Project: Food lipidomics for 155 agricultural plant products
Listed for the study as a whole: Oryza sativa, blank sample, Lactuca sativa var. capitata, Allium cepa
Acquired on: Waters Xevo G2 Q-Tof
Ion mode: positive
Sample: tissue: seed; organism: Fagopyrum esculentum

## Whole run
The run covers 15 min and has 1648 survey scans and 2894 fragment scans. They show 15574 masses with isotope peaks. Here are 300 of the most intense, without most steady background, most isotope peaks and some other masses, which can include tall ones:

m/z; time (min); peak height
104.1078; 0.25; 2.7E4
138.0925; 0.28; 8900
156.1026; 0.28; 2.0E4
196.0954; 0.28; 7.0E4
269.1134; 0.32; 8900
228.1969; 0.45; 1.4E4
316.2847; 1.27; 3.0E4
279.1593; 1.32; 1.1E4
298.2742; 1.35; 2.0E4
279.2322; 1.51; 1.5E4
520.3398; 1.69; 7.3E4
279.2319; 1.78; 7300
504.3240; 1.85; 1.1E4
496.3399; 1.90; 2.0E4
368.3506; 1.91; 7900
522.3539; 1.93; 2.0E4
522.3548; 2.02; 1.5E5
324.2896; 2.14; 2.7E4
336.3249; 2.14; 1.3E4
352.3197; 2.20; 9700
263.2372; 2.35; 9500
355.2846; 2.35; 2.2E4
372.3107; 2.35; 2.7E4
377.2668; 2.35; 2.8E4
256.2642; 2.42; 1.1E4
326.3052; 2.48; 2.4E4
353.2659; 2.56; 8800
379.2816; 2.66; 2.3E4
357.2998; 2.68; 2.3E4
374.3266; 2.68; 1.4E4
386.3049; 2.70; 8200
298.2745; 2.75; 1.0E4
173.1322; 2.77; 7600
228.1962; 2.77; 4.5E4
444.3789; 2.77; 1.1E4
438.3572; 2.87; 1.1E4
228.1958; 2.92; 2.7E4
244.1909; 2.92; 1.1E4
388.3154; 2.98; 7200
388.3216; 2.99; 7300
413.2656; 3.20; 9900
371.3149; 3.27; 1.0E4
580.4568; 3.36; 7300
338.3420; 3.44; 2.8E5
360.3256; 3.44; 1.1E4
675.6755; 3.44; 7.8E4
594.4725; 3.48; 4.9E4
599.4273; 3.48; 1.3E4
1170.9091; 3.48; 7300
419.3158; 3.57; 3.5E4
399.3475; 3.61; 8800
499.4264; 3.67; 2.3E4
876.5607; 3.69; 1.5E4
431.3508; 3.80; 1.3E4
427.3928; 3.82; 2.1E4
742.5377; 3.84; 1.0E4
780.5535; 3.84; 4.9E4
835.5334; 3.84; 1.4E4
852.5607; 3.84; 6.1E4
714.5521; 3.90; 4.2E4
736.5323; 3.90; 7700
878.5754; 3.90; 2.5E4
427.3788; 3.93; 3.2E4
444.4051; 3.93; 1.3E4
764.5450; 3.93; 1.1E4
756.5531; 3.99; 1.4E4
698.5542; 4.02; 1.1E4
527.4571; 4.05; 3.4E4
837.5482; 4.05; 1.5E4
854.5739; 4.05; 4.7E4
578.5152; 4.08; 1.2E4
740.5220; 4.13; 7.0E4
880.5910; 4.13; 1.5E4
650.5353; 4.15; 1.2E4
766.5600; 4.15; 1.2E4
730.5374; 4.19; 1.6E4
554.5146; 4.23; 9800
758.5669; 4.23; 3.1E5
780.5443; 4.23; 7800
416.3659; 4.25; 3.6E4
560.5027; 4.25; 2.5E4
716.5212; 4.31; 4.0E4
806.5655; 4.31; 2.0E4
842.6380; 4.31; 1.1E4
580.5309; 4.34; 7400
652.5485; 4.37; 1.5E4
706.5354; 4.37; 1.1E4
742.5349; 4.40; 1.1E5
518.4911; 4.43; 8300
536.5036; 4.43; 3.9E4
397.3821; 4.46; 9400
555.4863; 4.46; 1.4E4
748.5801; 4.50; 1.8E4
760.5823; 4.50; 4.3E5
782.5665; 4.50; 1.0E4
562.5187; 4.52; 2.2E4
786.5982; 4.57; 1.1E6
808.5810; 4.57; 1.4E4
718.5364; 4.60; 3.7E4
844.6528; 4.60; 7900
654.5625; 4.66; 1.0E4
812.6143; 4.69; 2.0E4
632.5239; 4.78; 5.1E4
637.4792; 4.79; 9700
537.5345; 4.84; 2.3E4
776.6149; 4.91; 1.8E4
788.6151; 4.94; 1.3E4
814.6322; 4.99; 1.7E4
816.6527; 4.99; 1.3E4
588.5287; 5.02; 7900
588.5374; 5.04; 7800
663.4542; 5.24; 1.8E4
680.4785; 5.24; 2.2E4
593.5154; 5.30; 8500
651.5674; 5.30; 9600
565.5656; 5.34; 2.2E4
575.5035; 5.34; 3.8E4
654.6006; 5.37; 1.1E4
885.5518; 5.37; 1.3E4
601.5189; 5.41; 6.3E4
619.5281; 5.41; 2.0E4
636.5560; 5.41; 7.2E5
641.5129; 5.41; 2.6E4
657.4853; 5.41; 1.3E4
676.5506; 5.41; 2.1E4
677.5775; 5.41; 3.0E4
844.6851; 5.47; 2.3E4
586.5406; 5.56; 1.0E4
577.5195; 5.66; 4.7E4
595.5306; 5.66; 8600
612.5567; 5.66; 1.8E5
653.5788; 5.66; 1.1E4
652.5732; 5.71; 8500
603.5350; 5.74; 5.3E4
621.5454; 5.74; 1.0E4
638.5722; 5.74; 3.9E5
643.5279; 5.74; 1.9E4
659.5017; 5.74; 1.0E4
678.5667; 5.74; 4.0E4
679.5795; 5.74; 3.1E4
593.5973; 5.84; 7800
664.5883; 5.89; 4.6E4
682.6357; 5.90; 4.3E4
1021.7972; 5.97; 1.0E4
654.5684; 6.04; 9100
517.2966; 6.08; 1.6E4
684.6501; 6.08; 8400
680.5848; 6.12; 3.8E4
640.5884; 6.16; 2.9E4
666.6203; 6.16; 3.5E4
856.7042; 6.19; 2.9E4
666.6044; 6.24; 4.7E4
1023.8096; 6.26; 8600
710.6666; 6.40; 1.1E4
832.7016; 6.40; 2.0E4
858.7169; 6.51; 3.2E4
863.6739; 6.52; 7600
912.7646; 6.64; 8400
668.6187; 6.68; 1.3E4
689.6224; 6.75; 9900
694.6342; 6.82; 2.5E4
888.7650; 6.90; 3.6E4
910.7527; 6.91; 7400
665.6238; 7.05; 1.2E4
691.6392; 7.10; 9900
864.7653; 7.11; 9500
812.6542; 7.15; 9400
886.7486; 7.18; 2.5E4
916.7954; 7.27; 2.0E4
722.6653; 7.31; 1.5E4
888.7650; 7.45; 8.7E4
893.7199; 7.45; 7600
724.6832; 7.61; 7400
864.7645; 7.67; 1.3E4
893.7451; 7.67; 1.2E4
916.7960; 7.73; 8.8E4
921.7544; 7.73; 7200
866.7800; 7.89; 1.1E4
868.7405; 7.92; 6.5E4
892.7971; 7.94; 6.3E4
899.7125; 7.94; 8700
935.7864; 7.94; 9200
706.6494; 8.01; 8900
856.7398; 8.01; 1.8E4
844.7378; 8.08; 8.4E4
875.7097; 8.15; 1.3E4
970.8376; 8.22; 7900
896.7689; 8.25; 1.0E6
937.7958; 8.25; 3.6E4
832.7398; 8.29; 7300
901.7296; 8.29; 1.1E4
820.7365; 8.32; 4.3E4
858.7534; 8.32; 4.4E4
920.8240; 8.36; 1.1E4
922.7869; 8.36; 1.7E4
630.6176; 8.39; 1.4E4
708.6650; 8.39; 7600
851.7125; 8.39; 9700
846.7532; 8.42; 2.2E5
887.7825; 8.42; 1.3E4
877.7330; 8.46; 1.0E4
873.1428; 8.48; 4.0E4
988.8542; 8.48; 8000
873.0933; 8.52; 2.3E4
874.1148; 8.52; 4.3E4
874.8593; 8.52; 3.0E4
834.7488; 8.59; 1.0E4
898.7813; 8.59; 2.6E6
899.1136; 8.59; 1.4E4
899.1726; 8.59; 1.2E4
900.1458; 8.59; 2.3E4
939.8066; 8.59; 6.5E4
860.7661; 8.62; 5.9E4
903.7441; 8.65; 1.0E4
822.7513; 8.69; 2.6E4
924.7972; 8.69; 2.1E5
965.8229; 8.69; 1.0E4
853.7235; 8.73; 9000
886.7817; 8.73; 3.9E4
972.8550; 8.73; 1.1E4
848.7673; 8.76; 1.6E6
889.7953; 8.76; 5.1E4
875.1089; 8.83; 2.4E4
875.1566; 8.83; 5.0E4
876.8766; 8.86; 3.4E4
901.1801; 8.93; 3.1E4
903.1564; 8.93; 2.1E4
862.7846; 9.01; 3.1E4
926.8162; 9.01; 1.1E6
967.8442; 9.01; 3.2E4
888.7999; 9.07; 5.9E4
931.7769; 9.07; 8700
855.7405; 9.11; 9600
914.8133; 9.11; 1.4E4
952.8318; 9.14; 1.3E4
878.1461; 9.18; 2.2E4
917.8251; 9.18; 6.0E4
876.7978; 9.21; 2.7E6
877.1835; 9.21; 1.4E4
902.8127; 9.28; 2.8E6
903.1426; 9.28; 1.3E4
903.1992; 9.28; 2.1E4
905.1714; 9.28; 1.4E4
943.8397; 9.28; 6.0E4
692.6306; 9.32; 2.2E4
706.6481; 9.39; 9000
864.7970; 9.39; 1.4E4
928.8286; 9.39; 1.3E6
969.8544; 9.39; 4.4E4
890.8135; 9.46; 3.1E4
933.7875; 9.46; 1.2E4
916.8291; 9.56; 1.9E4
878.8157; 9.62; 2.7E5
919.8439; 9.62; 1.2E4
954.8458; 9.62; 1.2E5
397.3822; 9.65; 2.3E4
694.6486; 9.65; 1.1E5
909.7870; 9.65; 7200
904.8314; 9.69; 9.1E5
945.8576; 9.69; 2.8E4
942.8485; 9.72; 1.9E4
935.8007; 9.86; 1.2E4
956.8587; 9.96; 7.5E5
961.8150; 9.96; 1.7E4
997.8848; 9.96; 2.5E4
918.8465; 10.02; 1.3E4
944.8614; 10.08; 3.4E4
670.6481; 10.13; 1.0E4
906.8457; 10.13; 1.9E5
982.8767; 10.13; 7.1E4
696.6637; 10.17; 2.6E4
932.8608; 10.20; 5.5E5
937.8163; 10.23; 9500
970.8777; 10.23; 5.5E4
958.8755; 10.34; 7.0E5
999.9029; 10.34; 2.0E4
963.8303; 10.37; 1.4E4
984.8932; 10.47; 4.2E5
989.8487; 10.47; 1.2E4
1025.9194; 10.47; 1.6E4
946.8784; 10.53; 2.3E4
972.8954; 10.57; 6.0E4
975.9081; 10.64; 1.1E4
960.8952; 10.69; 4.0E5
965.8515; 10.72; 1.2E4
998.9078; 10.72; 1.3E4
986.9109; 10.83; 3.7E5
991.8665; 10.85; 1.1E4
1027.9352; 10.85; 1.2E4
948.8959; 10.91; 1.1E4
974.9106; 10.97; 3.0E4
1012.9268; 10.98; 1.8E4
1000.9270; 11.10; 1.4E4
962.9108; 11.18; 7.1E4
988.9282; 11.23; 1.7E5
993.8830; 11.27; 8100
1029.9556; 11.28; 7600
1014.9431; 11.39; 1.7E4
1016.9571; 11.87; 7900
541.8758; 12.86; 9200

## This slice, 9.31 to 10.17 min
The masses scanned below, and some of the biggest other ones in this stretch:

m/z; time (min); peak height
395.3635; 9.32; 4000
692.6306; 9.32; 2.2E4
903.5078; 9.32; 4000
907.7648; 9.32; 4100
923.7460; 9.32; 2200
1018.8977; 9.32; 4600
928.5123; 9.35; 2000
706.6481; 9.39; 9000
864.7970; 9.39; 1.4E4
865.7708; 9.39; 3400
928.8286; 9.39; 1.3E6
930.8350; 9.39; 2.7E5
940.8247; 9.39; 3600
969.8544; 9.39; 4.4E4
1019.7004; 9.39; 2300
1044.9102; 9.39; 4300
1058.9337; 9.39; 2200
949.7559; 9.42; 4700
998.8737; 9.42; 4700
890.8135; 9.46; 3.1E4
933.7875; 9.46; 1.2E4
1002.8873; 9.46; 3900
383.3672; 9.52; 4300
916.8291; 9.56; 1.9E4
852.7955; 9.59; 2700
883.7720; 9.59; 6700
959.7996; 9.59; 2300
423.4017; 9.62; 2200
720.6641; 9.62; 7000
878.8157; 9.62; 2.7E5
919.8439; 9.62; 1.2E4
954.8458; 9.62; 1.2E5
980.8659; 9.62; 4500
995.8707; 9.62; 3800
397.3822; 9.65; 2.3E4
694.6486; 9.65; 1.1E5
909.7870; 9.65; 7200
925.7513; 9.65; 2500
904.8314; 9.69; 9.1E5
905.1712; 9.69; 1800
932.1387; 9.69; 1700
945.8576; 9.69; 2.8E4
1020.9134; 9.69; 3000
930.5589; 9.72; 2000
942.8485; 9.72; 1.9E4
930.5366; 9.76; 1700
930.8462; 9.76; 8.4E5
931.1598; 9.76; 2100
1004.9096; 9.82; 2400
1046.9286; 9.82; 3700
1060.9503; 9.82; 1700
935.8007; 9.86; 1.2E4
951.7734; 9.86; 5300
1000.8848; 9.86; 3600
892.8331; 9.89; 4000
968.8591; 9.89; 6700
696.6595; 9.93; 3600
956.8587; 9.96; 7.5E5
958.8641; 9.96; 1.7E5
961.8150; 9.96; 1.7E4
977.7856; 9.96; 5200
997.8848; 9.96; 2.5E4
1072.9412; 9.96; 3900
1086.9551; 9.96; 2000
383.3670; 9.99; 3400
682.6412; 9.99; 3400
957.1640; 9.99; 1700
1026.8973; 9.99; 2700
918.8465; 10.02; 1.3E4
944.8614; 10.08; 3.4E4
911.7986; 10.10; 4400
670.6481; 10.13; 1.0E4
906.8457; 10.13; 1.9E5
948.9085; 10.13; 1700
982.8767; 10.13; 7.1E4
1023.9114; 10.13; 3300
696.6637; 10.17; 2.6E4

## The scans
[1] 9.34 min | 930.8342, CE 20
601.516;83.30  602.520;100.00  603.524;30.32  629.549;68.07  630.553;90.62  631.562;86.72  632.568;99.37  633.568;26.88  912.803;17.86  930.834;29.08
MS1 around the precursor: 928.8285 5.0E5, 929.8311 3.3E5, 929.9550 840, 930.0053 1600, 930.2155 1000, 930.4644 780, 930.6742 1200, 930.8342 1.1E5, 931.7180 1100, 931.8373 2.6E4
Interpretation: Composition C59H110NO6+; not identified further. Confidence 0.97. Likely class: Glycerolipids. The selected precursor is its M+2 isotope peak.

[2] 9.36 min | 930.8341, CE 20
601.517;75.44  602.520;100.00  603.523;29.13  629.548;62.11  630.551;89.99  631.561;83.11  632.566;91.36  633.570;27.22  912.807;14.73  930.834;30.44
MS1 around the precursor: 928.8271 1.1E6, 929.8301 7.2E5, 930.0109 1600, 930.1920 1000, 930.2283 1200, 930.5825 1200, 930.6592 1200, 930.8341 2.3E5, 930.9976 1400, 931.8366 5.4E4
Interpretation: Composition C59H110NO6+; not identified further. Confidence 0.96. Likely class: Glycerolipids. The selected precursor is its M+2 isotope peak.

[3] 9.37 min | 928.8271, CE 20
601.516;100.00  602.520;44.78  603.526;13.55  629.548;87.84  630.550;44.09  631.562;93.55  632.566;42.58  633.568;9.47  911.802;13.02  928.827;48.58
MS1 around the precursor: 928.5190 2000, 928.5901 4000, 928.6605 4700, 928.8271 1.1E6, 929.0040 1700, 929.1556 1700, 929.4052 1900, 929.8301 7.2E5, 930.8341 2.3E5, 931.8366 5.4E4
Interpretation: Composition C59H110NO6+; not identified further. Confidence 0.99. Likely class: Glycerolipids.
Peak formulas, by exact mass:
  928.827 C59H110NO6+ precursor
  911.802 C59H107O6+
  631.562 C41H75O4+
  630.550 C40H72NO4+
  629.548 C41H73O4+
  601.516 C39H69O4+

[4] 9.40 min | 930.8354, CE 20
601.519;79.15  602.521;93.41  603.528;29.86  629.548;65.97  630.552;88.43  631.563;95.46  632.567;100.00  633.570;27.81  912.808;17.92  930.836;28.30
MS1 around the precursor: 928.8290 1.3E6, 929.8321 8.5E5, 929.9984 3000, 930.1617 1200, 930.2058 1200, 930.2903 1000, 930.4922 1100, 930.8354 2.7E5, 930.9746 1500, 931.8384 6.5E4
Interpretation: Composition C59H110NO6+; not identified further. Confidence 0.97. Likely class: Glycerolipids. The selected precursor is its M+2 isotope peak.

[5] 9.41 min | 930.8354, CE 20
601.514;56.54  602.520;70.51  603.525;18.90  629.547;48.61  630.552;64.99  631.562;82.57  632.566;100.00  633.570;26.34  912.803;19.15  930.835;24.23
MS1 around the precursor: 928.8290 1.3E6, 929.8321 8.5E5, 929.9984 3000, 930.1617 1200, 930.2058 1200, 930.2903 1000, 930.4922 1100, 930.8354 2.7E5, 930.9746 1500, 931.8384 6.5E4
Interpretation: Composition C59H110NO6+; not identified further. Confidence 0.97. Likely class: Glycerolipids. The selected precursor is its M+2 isotope peak.

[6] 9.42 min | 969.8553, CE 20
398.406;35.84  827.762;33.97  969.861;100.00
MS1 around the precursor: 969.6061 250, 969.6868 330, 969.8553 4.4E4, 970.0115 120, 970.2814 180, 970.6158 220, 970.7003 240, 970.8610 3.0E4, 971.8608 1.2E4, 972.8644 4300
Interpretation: Composition C61H113N2O6+; not identified further. Another ion of the same compound would help confirm this.

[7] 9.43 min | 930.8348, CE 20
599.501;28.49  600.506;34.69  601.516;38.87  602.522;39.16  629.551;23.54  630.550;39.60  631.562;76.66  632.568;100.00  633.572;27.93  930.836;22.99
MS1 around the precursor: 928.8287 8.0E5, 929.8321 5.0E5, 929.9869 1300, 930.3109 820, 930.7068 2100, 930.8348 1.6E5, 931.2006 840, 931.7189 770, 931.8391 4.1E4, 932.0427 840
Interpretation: Composition C59H110NO6+; not identified further. Confidence 0.95. Likely class: Glycerolipids. The selected precursor is its M+2 isotope peak.

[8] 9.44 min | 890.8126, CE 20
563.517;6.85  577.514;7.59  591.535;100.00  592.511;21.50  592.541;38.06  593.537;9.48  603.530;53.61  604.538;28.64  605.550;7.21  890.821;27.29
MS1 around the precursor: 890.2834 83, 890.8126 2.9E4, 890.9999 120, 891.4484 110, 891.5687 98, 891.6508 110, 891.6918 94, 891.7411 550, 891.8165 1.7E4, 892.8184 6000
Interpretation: Level 3: TG 53:2 | C56H104O6 | [M+NH4]+.
Peak formulas, by exact mass:
  890.821 C56H108NO6+ precursor
  605.550 C39H73O4+
  603.530 C39H71O4+
  591.535 C38H71O4+
  577.514 C37H69O4+

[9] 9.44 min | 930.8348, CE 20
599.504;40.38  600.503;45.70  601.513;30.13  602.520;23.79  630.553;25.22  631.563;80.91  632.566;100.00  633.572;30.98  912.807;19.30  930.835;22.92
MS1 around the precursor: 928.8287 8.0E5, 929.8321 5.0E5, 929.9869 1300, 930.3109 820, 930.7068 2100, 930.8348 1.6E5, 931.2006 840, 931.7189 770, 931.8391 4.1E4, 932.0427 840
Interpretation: Composition C59H110NO6+; not identified further. Confidence 0.95. Likely class: Glycerolipids. The selected precursor is its M+2 isotope peak.

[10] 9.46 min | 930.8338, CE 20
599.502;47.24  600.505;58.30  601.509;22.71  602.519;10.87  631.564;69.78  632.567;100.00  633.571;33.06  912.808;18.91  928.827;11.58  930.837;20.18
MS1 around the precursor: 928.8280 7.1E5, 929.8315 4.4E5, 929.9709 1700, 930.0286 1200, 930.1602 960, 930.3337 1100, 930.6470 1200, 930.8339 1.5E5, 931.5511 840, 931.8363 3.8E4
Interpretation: Composition C59H110NO6+; not identified further. Confidence 0.95. Likely class: Glycerolipids. The selected precursor is its M+2 isotope peak.

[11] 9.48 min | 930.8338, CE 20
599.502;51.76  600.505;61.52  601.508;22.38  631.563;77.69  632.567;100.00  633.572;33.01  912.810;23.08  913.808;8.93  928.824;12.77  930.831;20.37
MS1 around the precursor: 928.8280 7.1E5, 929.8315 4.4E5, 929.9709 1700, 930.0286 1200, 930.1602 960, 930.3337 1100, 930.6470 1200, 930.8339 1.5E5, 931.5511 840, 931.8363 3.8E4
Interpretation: Composition C59H110NO6+; not identified further. The selected precursor is its M+2 isotope peak. Confidence 0.95.

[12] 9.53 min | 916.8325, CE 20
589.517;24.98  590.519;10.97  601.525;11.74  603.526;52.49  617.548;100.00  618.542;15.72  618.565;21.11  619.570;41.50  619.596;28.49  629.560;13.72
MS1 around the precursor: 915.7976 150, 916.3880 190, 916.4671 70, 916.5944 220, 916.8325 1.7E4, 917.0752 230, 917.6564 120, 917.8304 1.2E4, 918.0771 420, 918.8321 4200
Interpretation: Composition C58H110NO6+; not identified further. Confidence 0.95. Likely class: Glycerolipids.
Peak formulas, by exact mass:
  619.596 C41H79O3+
  619.570 C40H75O4+
  618.565 C36H76NO6+
  618.542 C39H72NO4+
  617.548 C40H73O4+
  589.517 C38H69O4+

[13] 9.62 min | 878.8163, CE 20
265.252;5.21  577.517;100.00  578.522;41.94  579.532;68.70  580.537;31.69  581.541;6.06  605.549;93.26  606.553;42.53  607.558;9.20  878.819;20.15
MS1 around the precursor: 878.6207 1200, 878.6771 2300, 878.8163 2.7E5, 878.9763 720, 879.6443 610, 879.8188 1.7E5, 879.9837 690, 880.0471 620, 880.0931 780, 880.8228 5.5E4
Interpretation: [M+NH4]+ of TG 52:1, C55H104O6 (rule-based lipid annotation).
Peak formulas, by exact mass:
  878.819 C55H108NO6+ precursor
  605.549 C39H73O4+
  579.532 C37H71O4+
  577.517 C37H69O4+
  265.252 C18H33O+

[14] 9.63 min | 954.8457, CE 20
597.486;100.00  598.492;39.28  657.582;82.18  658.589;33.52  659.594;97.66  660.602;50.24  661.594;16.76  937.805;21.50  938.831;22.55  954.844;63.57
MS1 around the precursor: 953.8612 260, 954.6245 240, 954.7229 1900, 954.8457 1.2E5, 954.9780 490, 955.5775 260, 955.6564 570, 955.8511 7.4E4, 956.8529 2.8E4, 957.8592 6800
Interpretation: Composition C61H112NO6+; not identified further. Confidence 1.00. Likely class: Glycerolipids.
Peak formulas, by exact mass:
  954.844 C61H112NO6+ precursor
  659.594 C43H79O4+
  657.582 C43H77O4+
  597.486 C39H65O4+

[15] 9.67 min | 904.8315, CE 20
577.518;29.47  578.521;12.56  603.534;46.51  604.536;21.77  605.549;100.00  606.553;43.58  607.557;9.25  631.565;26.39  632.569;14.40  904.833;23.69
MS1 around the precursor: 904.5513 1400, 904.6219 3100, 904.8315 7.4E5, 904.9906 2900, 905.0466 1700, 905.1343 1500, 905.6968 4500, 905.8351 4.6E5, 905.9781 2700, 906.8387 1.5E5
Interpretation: Composition C57H110NO6+; not identified further. Confidence 1.00.
Peak formulas, by exact mass:
  904.833 C57H110NO6+ precursor
  631.565 C41H75O4+
  605.549 C39H73O4+
  603.534 C39H71O4+
  577.518 C37H69O4+

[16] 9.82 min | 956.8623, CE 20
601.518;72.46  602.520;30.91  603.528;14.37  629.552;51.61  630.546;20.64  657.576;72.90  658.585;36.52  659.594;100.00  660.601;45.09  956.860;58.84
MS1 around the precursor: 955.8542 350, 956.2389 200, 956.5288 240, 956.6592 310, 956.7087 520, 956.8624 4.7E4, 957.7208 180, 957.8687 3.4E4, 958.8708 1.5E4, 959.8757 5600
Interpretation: Composition C61H114NO6+; not identified further. Confidence 1.00. Likely class: Glycerolipids.
Peak formulas, by exact mass:
  956.860 C61H114NO6+ precursor
  659.594 C43H79O4+
  657.576 C43H77O4+
  630.546 C40H72NO4+
  629.552 C41H73O4+
  601.518 C39H69O4+

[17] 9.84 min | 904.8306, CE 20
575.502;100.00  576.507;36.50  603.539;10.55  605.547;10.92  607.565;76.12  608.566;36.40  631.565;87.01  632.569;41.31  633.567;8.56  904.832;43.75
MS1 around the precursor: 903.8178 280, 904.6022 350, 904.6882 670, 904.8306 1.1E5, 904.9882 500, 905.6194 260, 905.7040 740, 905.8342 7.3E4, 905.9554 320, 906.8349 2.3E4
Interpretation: Composition C57H110NO6+; not identified further. Confidence 1.00. Likely class: Glycerolipids.
Peak formulas, by exact mass:
  904.832 C57H110NO6+ precursor
  631.565 C41H75O4+
  607.565 C39H75O4+
  605.547 C39H73O4+
  603.539 C39H71O4+
  575.502 C37H67O4+

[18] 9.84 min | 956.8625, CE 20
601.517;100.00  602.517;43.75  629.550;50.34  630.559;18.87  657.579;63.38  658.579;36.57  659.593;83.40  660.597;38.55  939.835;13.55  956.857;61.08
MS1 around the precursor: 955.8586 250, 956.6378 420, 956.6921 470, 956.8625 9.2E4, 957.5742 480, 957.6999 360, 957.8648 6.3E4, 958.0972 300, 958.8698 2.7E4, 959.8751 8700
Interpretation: Composition C61H114NO6+; not identified further. Confidence 1.00. Likely class: Glycerolipids.
Peak formulas, by exact mass:
  956.857 C61H114NO6+ precursor
  939.835 C61H111O6+
  659.593 C43H79O4+
  658.579 C42H76NO4+
  657.579 C43H77O4+
  629.550 C41H73O4+
  602.517 C38H68NO4+
  601.517 C39H69O4+

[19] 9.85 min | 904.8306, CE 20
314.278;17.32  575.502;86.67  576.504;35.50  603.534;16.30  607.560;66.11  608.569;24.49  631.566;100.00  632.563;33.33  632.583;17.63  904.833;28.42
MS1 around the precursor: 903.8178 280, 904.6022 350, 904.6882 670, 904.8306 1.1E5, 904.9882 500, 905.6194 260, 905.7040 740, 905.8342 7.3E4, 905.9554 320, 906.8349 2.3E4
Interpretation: Composition C57H110NO6+; not identified further. Confidence 1.00. Likely class: Glycerolipids.
Peak formulas, by exact mass:
  904.833 C57H110NO6+ precursor
  632.583 C37H78NO6+
  632.563 C40H74NO4+
  631.566 C41H75O4+
  603.534 C39H71O4+
  575.502 C37H67O4+

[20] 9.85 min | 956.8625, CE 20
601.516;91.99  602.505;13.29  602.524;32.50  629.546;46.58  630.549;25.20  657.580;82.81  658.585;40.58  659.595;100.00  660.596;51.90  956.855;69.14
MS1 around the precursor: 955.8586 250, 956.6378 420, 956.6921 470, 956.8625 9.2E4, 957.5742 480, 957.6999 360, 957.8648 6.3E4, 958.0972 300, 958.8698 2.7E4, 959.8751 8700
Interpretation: Composition C61H114NO6+; not identified further. Confidence 1.00. Likely class: Glycerolipids.
Peak formulas, by exact mass:
  956.855 C61H114NO6+ precursor
  660.596 C42H78NO4+
  659.595 C43H79O4+
  657.580 C43H77O4+
  630.549 C40H72NO4+
  629.546 C41H73O4+
  601.516 C39H69O4+

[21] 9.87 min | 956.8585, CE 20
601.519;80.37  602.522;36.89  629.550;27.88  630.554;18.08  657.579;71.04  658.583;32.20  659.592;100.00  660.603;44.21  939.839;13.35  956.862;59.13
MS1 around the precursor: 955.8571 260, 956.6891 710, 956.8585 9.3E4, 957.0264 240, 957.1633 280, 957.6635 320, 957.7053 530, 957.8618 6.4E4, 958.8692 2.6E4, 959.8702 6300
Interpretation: Composition C61H114NO6+; not identified further. Confidence 1.00. Likely class: Glycerolipids.
Peak formulas, by exact mass:
  956.862 C61H114NO6+ precursor
  939.839 C61H111O6+
  659.592 C43H79O4+
  657.579 C43H77O4+
  629.550 C41H73O4+
  601.519 C39H69O4+

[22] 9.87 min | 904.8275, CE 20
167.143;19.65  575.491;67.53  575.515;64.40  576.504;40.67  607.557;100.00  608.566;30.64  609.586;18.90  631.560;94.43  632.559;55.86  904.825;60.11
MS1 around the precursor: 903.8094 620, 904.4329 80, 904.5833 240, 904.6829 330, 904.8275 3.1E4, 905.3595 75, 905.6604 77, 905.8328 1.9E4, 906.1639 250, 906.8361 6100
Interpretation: Composition C57H110NO6+; not identified further. Confidence 0.92. Likely class: Glycerolipids.
Peak formulas, by exact mass:
  904.825 C57H110NO6+ precursor
  632.559 C40H74NO4+
  631.560 C41H75O4+
  609.586 C39H77O4+
  608.566 C38H74NO4+
  576.504 C36H66NO4+
  167.143 C11H19O+

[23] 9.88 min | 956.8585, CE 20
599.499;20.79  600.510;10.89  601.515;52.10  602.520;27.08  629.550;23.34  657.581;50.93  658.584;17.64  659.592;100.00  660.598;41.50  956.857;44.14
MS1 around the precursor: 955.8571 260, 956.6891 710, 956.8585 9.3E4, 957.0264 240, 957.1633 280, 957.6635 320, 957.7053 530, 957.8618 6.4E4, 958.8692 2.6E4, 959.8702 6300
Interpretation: Composition C61H114NO6+; not identified further. Confidence 0.99.
Peak formulas, by exact mass:
  956.857 C61H114NO6+ precursor
  659.592 C43H79O4+
  657.581 C43H77O4+
  629.550 C41H73O4+
  602.520 C38H68NO4+
  601.515 C39H69O4+
  599.499 C39H67O4+

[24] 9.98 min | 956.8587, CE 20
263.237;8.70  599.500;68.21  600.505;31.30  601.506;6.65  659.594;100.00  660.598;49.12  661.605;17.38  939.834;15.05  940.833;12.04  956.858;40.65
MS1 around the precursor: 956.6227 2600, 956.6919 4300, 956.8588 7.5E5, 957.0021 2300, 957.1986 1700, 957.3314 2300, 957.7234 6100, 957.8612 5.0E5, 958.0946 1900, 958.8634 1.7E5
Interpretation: Composition C61H114NO6+; not identified further. Confidence 1.00. Likely class: Glycerolipids.
Peak formulas, by exact mass:
  956.858 C61H114NO6+ precursor
  940.833 C60H110NO6+
  939.834 C61H111O6+
  659.594 C43H79O4+
  599.500 C39H67O4+
  263.237 C18H31O+

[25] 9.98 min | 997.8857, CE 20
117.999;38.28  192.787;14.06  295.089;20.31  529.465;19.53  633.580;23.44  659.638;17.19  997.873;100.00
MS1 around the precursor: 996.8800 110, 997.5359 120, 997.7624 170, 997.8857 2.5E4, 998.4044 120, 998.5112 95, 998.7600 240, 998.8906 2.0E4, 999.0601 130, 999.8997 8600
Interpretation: Ion formula probably C63H117N2O6+. Another ion of the same compound would help confirm this.

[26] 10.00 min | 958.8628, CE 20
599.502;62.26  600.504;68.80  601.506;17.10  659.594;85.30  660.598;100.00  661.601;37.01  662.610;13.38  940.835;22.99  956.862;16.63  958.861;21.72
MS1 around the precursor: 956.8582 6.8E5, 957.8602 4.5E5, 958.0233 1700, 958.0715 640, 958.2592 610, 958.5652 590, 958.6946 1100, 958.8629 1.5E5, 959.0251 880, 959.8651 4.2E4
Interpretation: Ion formula probably C61H114NO6+. Confidence 0.88. Likely class: Glycerolipids. The selected precursor is its M+2 isotope peak.

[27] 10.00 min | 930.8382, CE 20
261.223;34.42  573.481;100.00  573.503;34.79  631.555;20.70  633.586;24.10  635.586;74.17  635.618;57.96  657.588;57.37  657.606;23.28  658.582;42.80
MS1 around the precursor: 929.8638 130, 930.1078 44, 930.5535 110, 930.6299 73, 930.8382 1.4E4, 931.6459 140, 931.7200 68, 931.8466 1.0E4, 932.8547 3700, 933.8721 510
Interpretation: Ion formula probably C59H112NO6+. Confidence 0.58.
Peak formulas, by exact mass:
  658.582 C42H76NO4+
  657.606 C40H81O6+
  657.588 C43H77O4+
  633.586 C41H77O4+
  261.223 C18H29O+

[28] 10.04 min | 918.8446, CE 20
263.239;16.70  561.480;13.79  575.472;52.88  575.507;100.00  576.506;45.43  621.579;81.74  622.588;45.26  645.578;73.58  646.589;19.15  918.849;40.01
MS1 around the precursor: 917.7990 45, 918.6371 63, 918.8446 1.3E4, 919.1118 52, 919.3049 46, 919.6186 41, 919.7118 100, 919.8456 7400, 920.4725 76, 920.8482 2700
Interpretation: [M+NH4]+ of TG 55:2, C58H108O6 (rule-based lipid annotation). Only the total of carbons and double bonds is known.
Peak formulas, by exact mass:
  918.849 C58H112NO6+ precursor
  645.578 C42H77O4+
  621.579 C40H77O4+
  575.507 C37H67O4+
  263.239 C18H31O+

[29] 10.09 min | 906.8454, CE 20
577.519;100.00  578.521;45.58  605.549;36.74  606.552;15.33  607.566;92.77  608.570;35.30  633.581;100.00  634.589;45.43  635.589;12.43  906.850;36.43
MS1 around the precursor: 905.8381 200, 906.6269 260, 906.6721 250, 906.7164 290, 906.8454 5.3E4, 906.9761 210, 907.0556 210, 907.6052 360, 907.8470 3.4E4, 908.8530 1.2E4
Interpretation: triacylglycerol; TG 54:1; C57H108O6; [M+NH4]+.
Peak formulas, by exact mass:
  906.850 C57H112NO6+ precursor
  633.581 C41H77O4+
  607.566 C39H75O4+
  605.549 C39H73O4+
  577.519 C37H69O4+

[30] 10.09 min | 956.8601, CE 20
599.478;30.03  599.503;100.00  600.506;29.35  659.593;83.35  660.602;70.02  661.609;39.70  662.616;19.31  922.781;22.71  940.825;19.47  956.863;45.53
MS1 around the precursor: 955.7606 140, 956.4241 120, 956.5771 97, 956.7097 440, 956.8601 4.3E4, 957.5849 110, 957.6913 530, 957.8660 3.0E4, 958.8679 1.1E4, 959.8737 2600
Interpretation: triacylglycerol; TG 58:4; C61H110O6; [M+NH4]+. Sum composition; the individual chains are not resolved.
Peak formulas, by exact mass:
  956.863 C61H114NO6+ precursor
  940.825 C60H110NO6+
  661.609 C43H81O4+
  659.593 C43H79O4+
  599.503 C39H67O4+

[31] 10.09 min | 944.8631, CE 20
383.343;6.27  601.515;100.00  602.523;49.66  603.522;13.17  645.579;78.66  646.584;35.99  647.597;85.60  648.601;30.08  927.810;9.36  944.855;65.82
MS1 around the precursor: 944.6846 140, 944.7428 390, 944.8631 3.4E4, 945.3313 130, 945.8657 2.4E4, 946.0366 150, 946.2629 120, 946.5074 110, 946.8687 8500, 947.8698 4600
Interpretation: triacylglycerol; TG 57:3; C60H110O6; [M+NH4]+.
Peak formulas, by exact mass:
  944.855 C60H114NO6+ precursor
  647.597 C42H79O4+
  645.579 C42H77O4+
  601.515 C39H69O4+

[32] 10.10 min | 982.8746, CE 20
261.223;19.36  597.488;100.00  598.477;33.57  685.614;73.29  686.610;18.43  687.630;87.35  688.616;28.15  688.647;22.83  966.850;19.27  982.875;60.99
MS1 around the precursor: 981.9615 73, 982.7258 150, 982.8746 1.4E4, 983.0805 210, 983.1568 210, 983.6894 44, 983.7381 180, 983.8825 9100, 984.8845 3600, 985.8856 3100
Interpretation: Composition C63H116NO6+; not identified further. Confidence 0.99. Likely class: Glycerolipids.
Peak formulas, by exact mass:
  982.875 C63H116NO6+ precursor
  966.850 C62H112NO6+
  688.647 C41H86NO6+
  687.630 C45H83O4+
  686.610 C44H80NO4+
  685.614 C45H81O4+
  598.477 C38H64NO4+
  597.488 C39H65O4+
  261.223 C18H29O+

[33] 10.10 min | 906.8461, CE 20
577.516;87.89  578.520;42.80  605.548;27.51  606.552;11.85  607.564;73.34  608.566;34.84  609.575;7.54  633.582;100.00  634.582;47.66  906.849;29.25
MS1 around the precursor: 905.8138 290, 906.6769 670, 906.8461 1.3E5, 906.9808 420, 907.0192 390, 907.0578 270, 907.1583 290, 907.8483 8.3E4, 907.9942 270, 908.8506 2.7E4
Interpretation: Composition C57H112NO6+; not identified further. Confidence 1.00. Likely class: Glycerolipids.
Peak formulas, by exact mass:
  906.849 C57H112NO6+ precursor
  633.582 C41H77O4+
  607.564 C39H75O4+
  605.548 C39H73O4+
  577.516 C37H69O4+

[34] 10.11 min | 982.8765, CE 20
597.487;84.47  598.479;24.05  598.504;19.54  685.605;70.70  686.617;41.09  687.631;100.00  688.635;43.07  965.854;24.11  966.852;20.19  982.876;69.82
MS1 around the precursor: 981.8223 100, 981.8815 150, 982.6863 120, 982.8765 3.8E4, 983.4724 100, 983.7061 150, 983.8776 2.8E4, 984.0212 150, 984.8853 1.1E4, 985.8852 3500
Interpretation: Composition C63H116NO6+; not identified further. Confidence 1.00. Likely class: Glycerolipids.
Peak formulas, by exact mass:
  982.876 C63H116NO6+ precursor
  966.852 C62H112NO6+
  965.854 C63H113O6+
  687.631 C45H83O4+
  598.504 C35H68NO6+
  598.479 C38H64NO4+
  597.487 C39H65O4+

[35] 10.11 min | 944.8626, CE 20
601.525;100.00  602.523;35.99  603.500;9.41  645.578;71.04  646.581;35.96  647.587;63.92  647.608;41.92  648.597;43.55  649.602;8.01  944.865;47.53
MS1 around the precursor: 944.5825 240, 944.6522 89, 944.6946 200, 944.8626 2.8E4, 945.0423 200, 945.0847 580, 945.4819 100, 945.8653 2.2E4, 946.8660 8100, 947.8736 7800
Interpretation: Composition C60H114NO6+; not identified further. Confidence 0.99. Likely class: Glycerolipids.
Peak formulas, by exact mass:
  944.865 C60H114NO6+ precursor
  648.597 C41H78NO4+
  646.581 C41H76NO4+
  645.578 C42H77O4+
  603.500 C38H67O5+
  601.525 C39H69O4+

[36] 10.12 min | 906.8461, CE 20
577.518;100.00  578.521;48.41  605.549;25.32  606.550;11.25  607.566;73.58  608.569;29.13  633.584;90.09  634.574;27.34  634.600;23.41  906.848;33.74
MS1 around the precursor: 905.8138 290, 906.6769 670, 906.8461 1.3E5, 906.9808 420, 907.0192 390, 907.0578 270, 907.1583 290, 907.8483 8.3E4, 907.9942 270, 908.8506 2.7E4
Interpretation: Composition C57H112NO6+; not identified further. Confidence 1.00.
Peak formulas, by exact mass:
  906.848 C57H112NO6+ precursor
  634.574 C40H76NO4+
  633.584 C41H77O4+
  607.566 C39H75O4+
  605.549 C39H73O4+
  577.518 C37H69O4+

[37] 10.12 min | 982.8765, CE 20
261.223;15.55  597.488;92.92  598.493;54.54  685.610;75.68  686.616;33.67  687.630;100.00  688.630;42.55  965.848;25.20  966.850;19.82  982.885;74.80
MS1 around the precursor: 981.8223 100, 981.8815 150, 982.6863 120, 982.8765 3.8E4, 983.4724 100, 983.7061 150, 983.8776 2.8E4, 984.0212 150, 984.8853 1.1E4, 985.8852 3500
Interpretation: Composition C63H116NO6+; not identified further. Confidence 1.00. Likely class: Glycerolipids.
Peak formulas, by exact mass:
  982.885 C63H116NO6+ precursor
  966.850 C62H112NO6+
  965.848 C63H113O6+
  688.630 C44H82NO4+
  687.630 C45H83O4+
  685.610 C45H81O4+
  597.488 C39H65O4+
  261.223 C18H29O+

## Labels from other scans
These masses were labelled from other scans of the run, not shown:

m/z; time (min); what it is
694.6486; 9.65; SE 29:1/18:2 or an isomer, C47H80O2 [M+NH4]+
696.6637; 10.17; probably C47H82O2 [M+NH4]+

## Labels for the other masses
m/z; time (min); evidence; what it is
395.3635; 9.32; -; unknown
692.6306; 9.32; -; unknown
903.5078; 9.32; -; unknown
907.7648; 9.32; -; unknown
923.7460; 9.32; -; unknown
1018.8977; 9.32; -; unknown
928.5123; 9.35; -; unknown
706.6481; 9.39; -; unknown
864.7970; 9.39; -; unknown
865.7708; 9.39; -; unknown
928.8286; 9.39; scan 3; C59H110NO6+
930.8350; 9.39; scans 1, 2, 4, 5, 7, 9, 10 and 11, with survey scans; probably an isotope peak of 928.8286
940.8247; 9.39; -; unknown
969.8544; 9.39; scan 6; probably C61H113N2O6+
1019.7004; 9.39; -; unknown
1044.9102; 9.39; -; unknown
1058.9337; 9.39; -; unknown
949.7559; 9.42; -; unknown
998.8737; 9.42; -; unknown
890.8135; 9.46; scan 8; TG 53:2, C56H104O6 [M+NH4]+
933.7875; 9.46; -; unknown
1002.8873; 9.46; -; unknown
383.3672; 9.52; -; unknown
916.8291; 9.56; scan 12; C58H110NO6+
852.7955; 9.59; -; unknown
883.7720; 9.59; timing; probably [M+Na]+ of the molecule that gives 878.8157 (TG 52:1)
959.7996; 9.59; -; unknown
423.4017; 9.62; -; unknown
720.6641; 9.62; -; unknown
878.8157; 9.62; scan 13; TG 52:1, C55H104O6 [M+NH4]+
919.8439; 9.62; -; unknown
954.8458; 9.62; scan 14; C61H112NO6+
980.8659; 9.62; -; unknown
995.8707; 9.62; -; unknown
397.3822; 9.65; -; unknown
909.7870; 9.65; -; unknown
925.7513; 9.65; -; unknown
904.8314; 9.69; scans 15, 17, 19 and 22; C57H110NO6+
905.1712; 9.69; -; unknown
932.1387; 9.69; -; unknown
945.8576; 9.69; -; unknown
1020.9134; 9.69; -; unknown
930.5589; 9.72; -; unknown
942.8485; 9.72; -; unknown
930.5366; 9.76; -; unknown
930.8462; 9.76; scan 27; tentatively C59H112NO6+
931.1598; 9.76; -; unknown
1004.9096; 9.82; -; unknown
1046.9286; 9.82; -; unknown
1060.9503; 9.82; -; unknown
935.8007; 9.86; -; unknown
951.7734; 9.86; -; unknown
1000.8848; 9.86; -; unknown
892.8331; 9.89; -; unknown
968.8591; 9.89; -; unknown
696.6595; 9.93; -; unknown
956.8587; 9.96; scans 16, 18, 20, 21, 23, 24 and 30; TG 58:4, C61H110O6 [M+NH4]+
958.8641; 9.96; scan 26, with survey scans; probably an isotope peak of 956.8587
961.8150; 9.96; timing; probably [M+Na]+ of the molecule that gives 956.8587 (TG 58:4)
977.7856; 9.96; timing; probably [M+K]+ of the molecule that gives 956.8587 (TG 58:4)
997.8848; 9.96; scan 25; tentatively C63H117N2O6+
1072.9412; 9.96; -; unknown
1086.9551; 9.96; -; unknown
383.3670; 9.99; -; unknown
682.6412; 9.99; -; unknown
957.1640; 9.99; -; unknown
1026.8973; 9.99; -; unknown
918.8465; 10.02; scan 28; TG 55:2, C58H108O6 [M+NH4]+
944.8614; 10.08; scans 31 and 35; TG 57:3, C60H110O6 [M+NH4]+
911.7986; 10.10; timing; probably [M+Na]+ of the molecule that gives 906.8457 (TG 54:1)
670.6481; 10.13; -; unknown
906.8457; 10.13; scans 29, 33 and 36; TG 54:1, C57H108O6 [M+NH4]+
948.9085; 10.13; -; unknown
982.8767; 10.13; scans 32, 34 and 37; C63H116NO6+
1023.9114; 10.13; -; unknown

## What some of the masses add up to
- At 9.62 min, 2 masses probably come from one molecule, TG 52:1 (C55H104O6): 878.8157 [M+NH4]+ and 883.7720 [M+Na]+.
- At 9.96 min, 3 masses probably come from one molecule, TG 58:4 (C61H110O6): 956.8587 [M+NH4]+, 961.8150 [M+Na]+ and 977.7856 [M+K]+.
- At 10.13 min, 2 masses probably come from one molecule, TG 54:1 (C57H108O6): 906.8457 [M+NH4]+ and 911.7986 [M+Na]+.